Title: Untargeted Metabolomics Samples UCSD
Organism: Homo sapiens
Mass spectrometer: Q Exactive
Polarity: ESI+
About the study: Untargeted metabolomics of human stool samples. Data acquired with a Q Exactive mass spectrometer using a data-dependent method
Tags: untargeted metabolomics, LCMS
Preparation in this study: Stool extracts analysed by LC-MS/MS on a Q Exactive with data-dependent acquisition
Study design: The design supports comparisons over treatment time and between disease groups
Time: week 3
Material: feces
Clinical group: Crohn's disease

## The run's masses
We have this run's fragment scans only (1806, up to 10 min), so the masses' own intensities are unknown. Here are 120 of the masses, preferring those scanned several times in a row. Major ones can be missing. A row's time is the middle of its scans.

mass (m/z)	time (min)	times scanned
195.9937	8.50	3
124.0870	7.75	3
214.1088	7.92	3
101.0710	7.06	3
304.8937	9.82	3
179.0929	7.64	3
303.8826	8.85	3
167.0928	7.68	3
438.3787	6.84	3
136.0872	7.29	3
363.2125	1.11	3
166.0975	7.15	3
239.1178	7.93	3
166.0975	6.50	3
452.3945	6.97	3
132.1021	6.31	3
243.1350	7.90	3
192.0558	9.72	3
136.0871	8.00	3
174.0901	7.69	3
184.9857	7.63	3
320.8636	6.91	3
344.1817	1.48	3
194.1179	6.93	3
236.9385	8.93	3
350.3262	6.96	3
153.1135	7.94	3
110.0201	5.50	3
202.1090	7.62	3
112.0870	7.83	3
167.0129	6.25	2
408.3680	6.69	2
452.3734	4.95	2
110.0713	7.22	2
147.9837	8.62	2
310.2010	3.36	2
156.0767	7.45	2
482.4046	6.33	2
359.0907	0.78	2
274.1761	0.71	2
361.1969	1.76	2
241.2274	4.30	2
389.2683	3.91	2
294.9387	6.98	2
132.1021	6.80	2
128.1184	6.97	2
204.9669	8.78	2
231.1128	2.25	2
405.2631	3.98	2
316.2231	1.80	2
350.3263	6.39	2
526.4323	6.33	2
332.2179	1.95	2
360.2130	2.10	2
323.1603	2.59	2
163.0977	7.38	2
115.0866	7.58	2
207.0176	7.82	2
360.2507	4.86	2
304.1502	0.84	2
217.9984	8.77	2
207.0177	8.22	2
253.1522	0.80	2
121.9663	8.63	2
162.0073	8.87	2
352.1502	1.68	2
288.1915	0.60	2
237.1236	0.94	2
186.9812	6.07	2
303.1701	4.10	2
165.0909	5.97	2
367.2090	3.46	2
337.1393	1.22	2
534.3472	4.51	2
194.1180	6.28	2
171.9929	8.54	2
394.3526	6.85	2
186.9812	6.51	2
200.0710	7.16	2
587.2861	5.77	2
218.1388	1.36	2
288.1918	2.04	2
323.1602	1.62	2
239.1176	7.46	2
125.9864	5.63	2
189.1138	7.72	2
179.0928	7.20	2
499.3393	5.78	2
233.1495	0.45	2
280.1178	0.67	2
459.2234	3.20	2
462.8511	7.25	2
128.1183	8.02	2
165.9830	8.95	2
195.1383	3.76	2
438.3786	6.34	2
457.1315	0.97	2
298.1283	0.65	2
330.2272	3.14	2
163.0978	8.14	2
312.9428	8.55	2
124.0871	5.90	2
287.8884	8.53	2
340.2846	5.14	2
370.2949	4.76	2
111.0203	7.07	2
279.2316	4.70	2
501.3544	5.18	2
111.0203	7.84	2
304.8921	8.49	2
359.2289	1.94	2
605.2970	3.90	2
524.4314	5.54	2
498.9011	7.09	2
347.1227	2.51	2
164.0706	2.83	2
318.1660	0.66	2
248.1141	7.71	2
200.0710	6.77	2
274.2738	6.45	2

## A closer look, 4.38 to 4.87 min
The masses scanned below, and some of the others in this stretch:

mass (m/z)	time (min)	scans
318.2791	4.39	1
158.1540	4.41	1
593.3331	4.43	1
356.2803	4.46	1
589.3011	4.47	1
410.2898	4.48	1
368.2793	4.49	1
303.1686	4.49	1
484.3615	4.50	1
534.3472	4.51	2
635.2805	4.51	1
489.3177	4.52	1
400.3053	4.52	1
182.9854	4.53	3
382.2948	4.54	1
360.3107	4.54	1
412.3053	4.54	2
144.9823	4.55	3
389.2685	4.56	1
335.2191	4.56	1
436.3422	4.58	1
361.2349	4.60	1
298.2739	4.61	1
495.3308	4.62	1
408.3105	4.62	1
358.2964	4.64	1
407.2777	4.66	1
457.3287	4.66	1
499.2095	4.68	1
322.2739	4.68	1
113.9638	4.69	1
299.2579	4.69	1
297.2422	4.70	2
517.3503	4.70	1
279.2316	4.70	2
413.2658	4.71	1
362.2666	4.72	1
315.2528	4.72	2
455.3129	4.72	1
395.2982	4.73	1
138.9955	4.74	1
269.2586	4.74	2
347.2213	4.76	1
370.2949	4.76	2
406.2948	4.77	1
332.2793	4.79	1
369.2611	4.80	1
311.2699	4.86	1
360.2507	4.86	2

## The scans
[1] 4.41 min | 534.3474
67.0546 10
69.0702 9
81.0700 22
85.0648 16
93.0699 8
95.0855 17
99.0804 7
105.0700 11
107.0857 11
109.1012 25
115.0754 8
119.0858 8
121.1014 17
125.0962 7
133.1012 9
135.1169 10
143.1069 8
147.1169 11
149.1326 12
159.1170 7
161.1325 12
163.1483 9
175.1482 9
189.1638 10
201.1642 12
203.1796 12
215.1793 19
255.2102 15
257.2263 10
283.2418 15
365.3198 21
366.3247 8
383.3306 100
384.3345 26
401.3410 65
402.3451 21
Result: Ion C27H52NO7S+, likely [M+NH4]+ of C27H48O7S; structure open. Likely class: Steroids and steroid derivatives.
Fragment ions:
m/z 283.2418 C21H31+
m/z 257.2263 C19H29+
m/z 255.2102 C19H27+
m/z 215.1793 C16H23+
m/z 203.1796 C15H23+
m/z 201.1642 C15H21+
m/z 189.1638 C14H21+
m/z 175.1482 C13H19+
m/z 163.1483 C12H19+
m/z 161.1325 C12H17+
m/z 159.1170 C12H15+
m/z 149.1326 C11H17+
m/z 147.1169 C11H15+
m/z 143.1069 C8H15O2+
m/z 135.1169 C10H15+
m/z 133.1012 C10H13+
m/z 125.0962 C8H13O+
m/z 121.1014 C9H13+
m/z 119.0858 C9H11+
m/z 115.0754 C6H11O2+
m/z 109.1012 C8H13+
m/z 107.0857 C8H11+
m/z 105.0700 C8H9+
m/z 99.0804 C6H11O+
m/z 95.0855 C7H11+
m/z 93.0699 C7H9+
m/z 85.0648 C5H9O+
m/z 81.0700 C6H9+
m/z 69.0702 C5H9+
m/z 67.0546 C5H7+

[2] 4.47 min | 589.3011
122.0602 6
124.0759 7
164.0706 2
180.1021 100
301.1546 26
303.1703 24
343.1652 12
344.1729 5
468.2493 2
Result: Ion C33H41N4O6+, likely [M+H]+ of C33H40N4O6; structure open. Likely class: Tetrapyrroles and derivatives.
Fragment ions:
m/z 343.1652 C19H23N2O4+
m/z 303.1703 C17H23N2O3+
m/z 301.1546 C17H21N2O3+
m/z 180.1021 C10H14NO2+
m/z 124.0759 C7H10NO+
m/z 122.0602 C7H8NO+
Candidates for C33H40N4O6 [M+H]+, with the chance of each:
C=CC1=C(C)C(Cc2[nH]c(Cc3[nH]c(CC4NC(=O)C(C)=C4C=C)c(C)c3CCC(=O)O)c(CCC(=O)O)c2C)NC1=O 23%
CCC1=C(C)C(=O)NC1=Cc1[nH]c(Cc2[nH]c(C=C3NC(=O)C(C)=C3CC)c(C)c2CCC(=O)O)c(CCC(=O)O)c1C 3%
C=CC1=C(C)C(Cc2[nH]c(Cc3[nH]c(CC4NC(=O)C(C=C)=C4C)c(C)c3CCC(=O)O)c(CCC(=O)O)c2C)NC1=O (in silico) 3%
not listed 71%

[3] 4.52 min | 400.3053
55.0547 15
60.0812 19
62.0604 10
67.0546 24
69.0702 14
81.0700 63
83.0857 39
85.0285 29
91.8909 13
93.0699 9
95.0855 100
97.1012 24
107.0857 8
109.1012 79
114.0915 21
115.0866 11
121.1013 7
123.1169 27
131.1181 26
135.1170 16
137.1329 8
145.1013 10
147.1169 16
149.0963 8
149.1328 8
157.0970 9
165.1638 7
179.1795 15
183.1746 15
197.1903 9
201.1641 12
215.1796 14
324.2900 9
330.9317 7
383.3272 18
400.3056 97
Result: Best ion formula, uncertain: C22H42NO5+.
Fragment ions:
m/z 400.3056 C22H42NO5+ precursor
m/z 324.2900 C20H38NO2+ (loss of C2H4O3)
m/z 215.1796 C16H23+
m/z 201.1641 C15H21+
m/z 197.1903 C13H25O+
m/z 183.1746 C12H23O+
m/z 179.1795 C13H23+
m/z 165.1638 C12H21+
m/z 149.1328 C11H17+
m/z 149.0963 C10H13O+
m/z 147.1169 C11H15+
m/z 145.1013 C11H13+
m/z 137.1329 C10H17+
m/z 135.1170 C10H15+
m/z 123.1169 C9H15+
m/z 121.1013 C9H13+
m/z 114.0915 C6H12NO+
m/z 109.1012 C8H13+
m/z 107.0857 C8H11+
m/z 97.1012 C7H13+
m/z 95.0855 C7H11+
m/z 93.0699 C7H9+
m/z 85.0285 C4H5O2+
m/z 83.0857 C6H11+
m/z 81.0700 C6H9+
m/z 69.0702 C5H9+
m/z 67.0546 C5H7+
m/z 62.0604 C2H8NO+
m/z 60.0812 C3H10N+
m/z 55.0547 C4H7+

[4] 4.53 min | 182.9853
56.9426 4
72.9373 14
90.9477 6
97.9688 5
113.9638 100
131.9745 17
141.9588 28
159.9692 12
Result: Likely inorganic or metal-containing ion.

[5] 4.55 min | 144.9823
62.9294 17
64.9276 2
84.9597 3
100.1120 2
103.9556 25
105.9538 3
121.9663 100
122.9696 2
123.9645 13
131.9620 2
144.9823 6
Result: Likely inorganic or metal-containing ion.

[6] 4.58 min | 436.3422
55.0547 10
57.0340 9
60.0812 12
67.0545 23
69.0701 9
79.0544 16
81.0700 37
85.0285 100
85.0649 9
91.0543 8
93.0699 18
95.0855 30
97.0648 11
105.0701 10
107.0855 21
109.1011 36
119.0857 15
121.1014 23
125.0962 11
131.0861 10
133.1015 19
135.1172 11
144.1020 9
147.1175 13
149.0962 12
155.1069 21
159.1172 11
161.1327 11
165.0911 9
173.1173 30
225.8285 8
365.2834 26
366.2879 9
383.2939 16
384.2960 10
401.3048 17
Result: The ion is C26H46NO4+.
Fragment ions:
m/z 401.3048 C26H41O3+ (loss of H2O + NH3)
m/z 383.2939 C26H39O2+ (loss of 2 H2O + NH3)
m/z 365.2834 C26H37O+
m/z 173.1173 C9H17O3+
m/z 165.0911 C10H13O2+
m/z 161.1327 C12H17+
m/z 159.1172 C12H15+
m/z 155.1069 C9H15O2+
m/z 149.0962 C10H13O+
m/z 147.1175 C11H15+
m/z 144.1020 C7H14NO2+
m/z 135.1172 C10H15+
m/z 133.1015 C10H13+
m/z 131.0861 C10H11+
m/z 125.0962 C8H13O+
m/z 121.1014 C9H13+
m/z 119.0857 C9H11+
m/z 109.1011 C8H13+
m/z 107.0855 C8H11+
m/z 105.0701 C8H9+
m/z 97.0648 C6H9O+
m/z 95.0855 C7H11+
m/z 93.0699 C7H9+
m/z 91.0543 C7H7+
m/z 85.0649 C5H9O+
m/z 85.0285 C4H5O2+
m/z 81.0700 C6H9+
m/z 79.0544 C6H7+
m/z 69.0701 C5H9+
m/z 67.0545 C5H7+
m/z 60.0812 C3H10N+
m/z 57.0340 C3H5O+
m/z 55.0547 C4H7+

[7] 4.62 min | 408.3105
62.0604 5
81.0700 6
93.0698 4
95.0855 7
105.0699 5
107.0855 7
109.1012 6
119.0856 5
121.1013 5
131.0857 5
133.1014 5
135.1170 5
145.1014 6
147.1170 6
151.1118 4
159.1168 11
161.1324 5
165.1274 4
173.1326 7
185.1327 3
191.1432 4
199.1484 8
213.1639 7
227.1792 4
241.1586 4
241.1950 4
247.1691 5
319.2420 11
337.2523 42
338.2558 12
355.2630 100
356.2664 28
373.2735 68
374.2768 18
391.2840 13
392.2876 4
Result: [M+NH4]+ of C24H38O4; a weak lead is 7alpha-hydroxy-3-oxo-5beta-cholan-24-oate, CC(CCC(=O)O)C1CCC2C3C(O)CC4CC(=O)CCC4(C)C3CCC12C or something close to it. Likely class: Steroids and steroid derivatives.
Fragment ions:
m/z 391.2840 C24H39O4+ (loss of NH3)
m/z 373.2735 C24H37O3+ (loss of H2O + NH3)
m/z 355.2630 C24H35O2+ (loss of 2 H2O + NH3)
m/z 337.2523 C24H33O+
m/z 319.2420 C24H31+
m/z 247.1691 C16H23O2+
m/z 213.1639 C16H21+
m/z 199.1484 C15H19+
m/z 191.1432 C13H19O+
m/z 173.1326 C13H17+
m/z 165.1274 C11H17O+
m/z 161.1324 C12H17+
m/z 159.1168 C12H15+
m/z 147.1170 C11H15+
m/z 145.1014 C11H13+
m/z 135.1170 C10H15+
m/z 133.1014 C10H13+
m/z 131.0857 C10H11+
m/z 121.1013 C9H13+
m/z 119.0856 C9H11+
m/z 109.1012 C8H13+
m/z 107.0855 C8H11+
m/z 105.0699 C8H9+
m/z 95.0855 C7H11+
m/z 81.0700 C6H9+

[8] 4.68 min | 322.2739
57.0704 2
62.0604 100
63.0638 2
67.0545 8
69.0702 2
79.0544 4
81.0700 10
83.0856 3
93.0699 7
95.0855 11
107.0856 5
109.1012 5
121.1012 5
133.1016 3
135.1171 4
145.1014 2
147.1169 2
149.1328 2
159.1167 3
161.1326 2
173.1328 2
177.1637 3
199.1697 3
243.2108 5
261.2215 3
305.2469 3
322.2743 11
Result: Tentatively the lipid NAE 18:3 (C20H35NO2, [M+H]+).
Fragment ions:
m/z 322.2743 C20H36NO2+ precursor
m/z 243.2108 C18H27+
m/z 135.1171 C10H15+
m/z 121.1012 C9H13+
m/z 109.1012 C8H13+
m/z 107.0856 C8H11+
m/z 95.0855 C7H11+
m/z 93.0699 C7H9+
m/z 81.0700 C6H9+
m/z 67.0545 C5H7+
m/z 62.0604 C2H8NO+

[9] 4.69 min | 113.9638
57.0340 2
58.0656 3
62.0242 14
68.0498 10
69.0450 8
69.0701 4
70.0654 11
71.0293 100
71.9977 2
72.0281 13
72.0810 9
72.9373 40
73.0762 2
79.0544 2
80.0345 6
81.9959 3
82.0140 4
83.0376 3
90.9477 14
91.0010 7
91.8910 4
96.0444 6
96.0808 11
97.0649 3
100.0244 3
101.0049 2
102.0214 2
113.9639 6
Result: Unknown.

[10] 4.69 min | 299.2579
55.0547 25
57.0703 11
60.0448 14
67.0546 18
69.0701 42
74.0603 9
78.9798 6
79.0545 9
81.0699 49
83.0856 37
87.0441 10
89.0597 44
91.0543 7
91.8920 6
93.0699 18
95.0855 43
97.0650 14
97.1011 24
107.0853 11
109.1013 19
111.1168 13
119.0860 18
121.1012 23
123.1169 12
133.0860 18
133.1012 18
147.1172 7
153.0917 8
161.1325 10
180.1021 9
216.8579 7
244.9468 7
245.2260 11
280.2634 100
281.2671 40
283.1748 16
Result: The ion is C18H35O3+.
Fragment ions:
m/z 245.2260 C18H29+ (loss of 3 H2O)
m/z 161.1325 C12H17+
m/z 153.0917 C9H13O2+
m/z 147.1172 C11H15+
m/z 133.1012 C10H13+
m/z 123.1169 C9H15+
m/z 121.1012 C9H13+
m/z 119.0860 C9H11+
m/z 111.1168 C8H15+
m/z 109.1013 C8H13+
m/z 107.0853 C8H11+
m/z 97.1011 C7H13+
m/z 97.0650 C6H9O+
m/z 95.0855 C7H11+
m/z 93.0699 C7H9+
m/z 91.0543 C7H7+
m/z 87.0441 C4H7O2+
m/z 83.0856 C6H11+
m/z 81.0699 C6H9+
m/z 79.0545 C6H7+
m/z 69.0701 C5H9+
m/z 67.0546 C5H7+
m/z 57.0703 C4H9+
m/z 55.0547 C4H7+

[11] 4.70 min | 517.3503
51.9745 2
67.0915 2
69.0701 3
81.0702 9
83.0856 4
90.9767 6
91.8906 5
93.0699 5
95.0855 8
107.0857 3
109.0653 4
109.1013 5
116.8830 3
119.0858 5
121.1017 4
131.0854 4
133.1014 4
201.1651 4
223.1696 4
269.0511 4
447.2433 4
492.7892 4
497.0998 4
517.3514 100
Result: Ion C29H50NaO6+, likely [M+Na]+ of C29H50O6; structure open. This ion alone may not settle the call.
Fragment ions:
m/z 517.3514 C29H50NaO6+ precursor
m/z 223.1696 C14H23O2+
m/z 133.1014 C10H13+
m/z 131.0854 C10H11+
m/z 121.1017 C9H13+
m/z 119.0858 C9H11+
m/z 109.1013 C8H13+
m/z 109.0653 C7H9O+
m/z 107.0857 C8H11+
m/z 95.0855 C7H11+
m/z 93.0699 C7H9+
m/z 83.0856 C6H11+
m/z 81.0702 C6H9+
m/z 69.0701 C5H9+

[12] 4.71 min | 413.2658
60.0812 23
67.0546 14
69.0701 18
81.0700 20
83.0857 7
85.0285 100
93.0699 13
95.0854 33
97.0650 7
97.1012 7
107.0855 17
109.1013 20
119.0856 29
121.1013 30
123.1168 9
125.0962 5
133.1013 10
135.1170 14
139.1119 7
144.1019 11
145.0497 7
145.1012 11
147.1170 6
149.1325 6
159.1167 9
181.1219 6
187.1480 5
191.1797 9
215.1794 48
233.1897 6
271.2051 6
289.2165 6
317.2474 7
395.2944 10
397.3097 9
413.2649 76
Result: Elutes with scan 7, and the two masses fit one molecule, C24H38O4, as [M+NH4]+ there and [M+Na]+ here. The ion is then C24H38NaO4+.
Fragment ions:
m/z 413.2649 C24H38NaO4+ precursor
m/z 317.2474 C21H33O2+ (loss of C3H5NaO2)
m/z 289.2165 C19H29O2+
m/z 271.2051 C19H27O+
m/z 233.1897 C16H25O+
m/z 215.1794 C16H23+
m/z 191.1797 C14H23+
m/z 187.1480 C14H19+
m/z 181.1219 C11H17O2+
m/z 159.1167 C12H15+
m/z 149.1325 C11H17+
m/z 147.1170 C11H15+
m/z 145.1012 C11H13+
m/z 145.0497 C6H9O4+
m/z 139.1119 C9H15O+
m/z 135.1170 C10H15+
m/z 133.1013 C10H13+
m/z 125.0962 C8H13O+
m/z 123.1168 C9H15+
m/z 121.1013 C9H13+
m/z 119.0856 C9H11+
m/z 109.1013 C8H13+
m/z 107.0855 C8H11+
m/z 97.1012 C7H13+
m/z 97.0650 C6H9O+
m/z 95.0854 C7H11+
m/z 93.0699 C7H9+
m/z 85.0285 C4H5O2+
m/z 83.0857 C6H11+
m/z 81.0700 C6H9+
m/z 69.0701 C5H9+
m/z 67.0546 C5H7+

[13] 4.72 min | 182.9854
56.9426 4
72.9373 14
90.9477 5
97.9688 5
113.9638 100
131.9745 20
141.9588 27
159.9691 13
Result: Likely inorganic or metal-containing ion.

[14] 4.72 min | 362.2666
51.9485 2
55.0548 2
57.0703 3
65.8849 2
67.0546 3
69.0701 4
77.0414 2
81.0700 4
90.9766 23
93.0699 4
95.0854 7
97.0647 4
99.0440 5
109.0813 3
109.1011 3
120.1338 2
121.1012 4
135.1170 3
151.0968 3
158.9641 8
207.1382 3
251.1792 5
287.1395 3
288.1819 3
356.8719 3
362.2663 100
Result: Best ion formula, uncertain: C20H37NNaO3+.

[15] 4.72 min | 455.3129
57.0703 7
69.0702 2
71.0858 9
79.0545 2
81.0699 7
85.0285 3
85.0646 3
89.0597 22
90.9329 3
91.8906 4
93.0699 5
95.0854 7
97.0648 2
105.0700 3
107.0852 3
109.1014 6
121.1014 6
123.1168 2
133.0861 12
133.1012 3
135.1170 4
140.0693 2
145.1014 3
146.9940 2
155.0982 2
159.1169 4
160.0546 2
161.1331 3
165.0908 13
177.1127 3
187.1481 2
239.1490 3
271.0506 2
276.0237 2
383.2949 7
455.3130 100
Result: Best ion formula, uncertain: C27H44NaO4+. This ion alone may not settle the call.
Fragment ions:
m/z 455.3130 C27H44NaO4+ precursor
m/z 383.2949 C26H39O2+
m/z 187.1481 C14H19+
m/z 165.0908 C10H13O2+
m/z 161.1331 C12H17+
m/z 159.1169 C12H15+
m/z 145.1014 C11H13+
m/z 135.1170 C10H15+
m/z 133.1012 C10H13+
m/z 123.1168 C9H15+
m/z 121.1014 C9H13+
m/z 109.1014 C8H13+
m/z 107.0852 C8H11+
m/z 105.0700 C8H9+
m/z 97.0648 C6H9O+
m/z 95.0854 C7H11+
m/z 93.0699 C7H9+
m/z 85.0646 C5H9O+
m/z 85.0285 C4H5O2+
m/z 81.0699 C6H9+
m/z 79.0545 C6H7+
m/z 71.0858 C5H11+
m/z 69.0702 C5H9+
m/z 57.0703 C4H9+

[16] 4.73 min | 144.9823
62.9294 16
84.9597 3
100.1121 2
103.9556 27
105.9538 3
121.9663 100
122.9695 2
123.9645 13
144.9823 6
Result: Likely inorganic or metal-containing ion.

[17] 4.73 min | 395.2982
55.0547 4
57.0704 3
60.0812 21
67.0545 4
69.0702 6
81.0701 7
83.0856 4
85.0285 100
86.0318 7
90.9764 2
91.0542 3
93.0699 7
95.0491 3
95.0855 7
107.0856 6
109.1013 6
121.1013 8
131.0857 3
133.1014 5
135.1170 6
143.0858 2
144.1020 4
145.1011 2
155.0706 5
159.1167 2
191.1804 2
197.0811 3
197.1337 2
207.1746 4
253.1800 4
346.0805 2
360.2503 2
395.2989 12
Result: Best ion formula, uncertain: C23H40NO4+. What was isolated is the M+1 isotope of that ion.

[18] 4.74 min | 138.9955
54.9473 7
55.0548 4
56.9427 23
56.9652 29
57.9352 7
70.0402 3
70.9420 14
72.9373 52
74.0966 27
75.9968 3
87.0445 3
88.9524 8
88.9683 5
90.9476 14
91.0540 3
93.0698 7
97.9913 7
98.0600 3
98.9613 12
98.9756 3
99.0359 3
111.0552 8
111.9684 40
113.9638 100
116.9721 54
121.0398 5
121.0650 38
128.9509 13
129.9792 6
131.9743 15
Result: Likely inorganic or metal-containing ion.

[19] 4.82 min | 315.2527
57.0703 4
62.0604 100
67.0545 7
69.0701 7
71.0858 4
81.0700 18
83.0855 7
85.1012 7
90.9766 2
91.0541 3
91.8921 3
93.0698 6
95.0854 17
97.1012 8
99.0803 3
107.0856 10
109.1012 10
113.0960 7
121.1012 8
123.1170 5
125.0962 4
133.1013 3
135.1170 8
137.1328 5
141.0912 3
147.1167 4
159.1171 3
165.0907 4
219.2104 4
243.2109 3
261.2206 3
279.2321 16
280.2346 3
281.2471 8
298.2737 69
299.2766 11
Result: Ion C18H35O4+, likely [M+H]+ of C18H34O4; structure open. Some main peaks are unassigned, so the spectrum may be mixed.

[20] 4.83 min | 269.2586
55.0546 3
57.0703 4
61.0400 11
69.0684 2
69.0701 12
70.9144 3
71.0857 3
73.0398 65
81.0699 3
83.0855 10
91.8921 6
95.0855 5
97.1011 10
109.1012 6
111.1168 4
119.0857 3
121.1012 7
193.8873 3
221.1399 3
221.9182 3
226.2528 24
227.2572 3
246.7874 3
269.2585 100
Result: Ion C16H33N2O+, likely [M+H]+ of C16H32N2O; structure open.
Fragment ions:
m/z 269.2585 C16H33N2O+ precursor
m/z 226.2528 C15H32N+ (loss of HNCO)
m/z 121.1012 C9H13+
m/z 119.0857 C9H11+
m/z 111.1168 C8H15+
m/z 109.1012 C8H13+
m/z 97.1011 C7H13+
m/z 95.0855 C7H11+
m/z 83.0855 C6H11+
m/z 81.0699 C6H9+
m/z 73.0398 C2H5N2O+
m/z 71.0857 C5H11+
m/z 69.0701 C5H9+
m/z 57.0703 C4H9+
m/z 55.0546 C4H7+

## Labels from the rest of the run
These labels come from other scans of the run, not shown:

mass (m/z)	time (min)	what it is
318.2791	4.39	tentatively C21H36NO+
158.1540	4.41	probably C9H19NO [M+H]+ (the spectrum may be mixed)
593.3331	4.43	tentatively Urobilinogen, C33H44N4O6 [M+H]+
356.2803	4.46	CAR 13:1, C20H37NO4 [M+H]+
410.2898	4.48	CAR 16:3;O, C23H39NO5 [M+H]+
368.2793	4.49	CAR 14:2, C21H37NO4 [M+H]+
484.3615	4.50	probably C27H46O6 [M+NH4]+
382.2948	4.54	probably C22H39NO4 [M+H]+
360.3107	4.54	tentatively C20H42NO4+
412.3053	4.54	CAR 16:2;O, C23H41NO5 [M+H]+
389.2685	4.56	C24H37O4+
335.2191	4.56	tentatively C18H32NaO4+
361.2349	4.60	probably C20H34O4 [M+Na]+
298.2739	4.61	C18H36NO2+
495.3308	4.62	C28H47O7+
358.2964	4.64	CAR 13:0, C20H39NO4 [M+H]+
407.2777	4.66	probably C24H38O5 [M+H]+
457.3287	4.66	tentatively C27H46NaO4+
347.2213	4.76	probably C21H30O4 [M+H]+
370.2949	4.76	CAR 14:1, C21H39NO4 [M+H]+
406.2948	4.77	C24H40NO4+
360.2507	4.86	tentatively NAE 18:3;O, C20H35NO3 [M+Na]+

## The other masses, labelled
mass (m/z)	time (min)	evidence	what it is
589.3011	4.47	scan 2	probably C33H40N4O6 [M+H]+
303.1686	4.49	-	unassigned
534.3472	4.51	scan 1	probably C27H48O7S [M+NH4]+
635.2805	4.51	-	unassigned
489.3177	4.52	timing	probably [M+Na]+ of the molecule that gives 484.3615 (C27H46O6)
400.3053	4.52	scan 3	tentatively C22H42NO5+
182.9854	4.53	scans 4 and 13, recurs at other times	probably an inorganic or metal-containing ion (perhaps background, or a peak's tail)
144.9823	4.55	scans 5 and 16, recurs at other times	probably an inorganic or metal-containing ion (perhaps background, or a peak's tail)
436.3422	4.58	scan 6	C26H46NO4+
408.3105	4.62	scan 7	tentatively 7alpha-hydroxy-3-oxo-5beta-cholan-24-oate or an isomer, C24H38O4 [M+NH4]+
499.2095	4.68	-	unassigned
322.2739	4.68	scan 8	tentatively NAE 18:3, C20H35NO2 [M+H]+
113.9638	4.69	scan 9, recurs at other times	unassigned (perhaps background, or a peak's tail)
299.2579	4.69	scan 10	C18H35O3+
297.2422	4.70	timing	probably [M+H-H2O]+ of the molecule that gives 315.2528 (C18H34O4)
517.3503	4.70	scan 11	probably C29H50O6 [M+Na]+
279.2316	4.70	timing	probably [M+H-2H2O]+ of the molecule that gives 315.2528 (C18H34O4)
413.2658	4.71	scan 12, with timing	probably [M+Na]+ of the molecule that gives 408.3105 (tentatively 7alpha-hydroxy-3-oxo-5beta-cholan-24-oate or an isomer)
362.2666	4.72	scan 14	tentatively C20H37NNaO3+
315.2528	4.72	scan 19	probably C18H34O4 [M+H]+ (the spectrum may be mixed)
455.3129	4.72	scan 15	tentatively C27H44NaO4+
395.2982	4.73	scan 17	perhaps an isotope peak of C23H40NO4+
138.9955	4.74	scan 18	probably an inorganic or metal-containing ion
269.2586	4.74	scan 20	probably C16H32N2O [M+H]+
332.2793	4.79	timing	probably [M+NH4]+ of the molecule that gives 315.2528 (C18H34O4)
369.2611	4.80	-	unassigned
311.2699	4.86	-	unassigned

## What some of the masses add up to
- At 4.50 min, 2 masses probably come from one molecule, C27H46O6: 484.3615 [M+NH4]+ and 489.3177 [M+Na]+.
- At 4.62 min, 2 masses probably come from one molecule, tentatively 7alpha-hydroxy-3-oxo-5beta-cholan-24-oate or an isomer (C24H38O4): 408.3105 [M+NH4]+ and 413.2658 [M+Na]+.
- At 4.72 min, 4 masses probably come from one molecule, C18H34O4: 315.2528 [M+H]+, 332.2793 [M+NH4]+, 297.2422 [M+H-H2O]+ and 279.2316 [M+H-2H2O]+.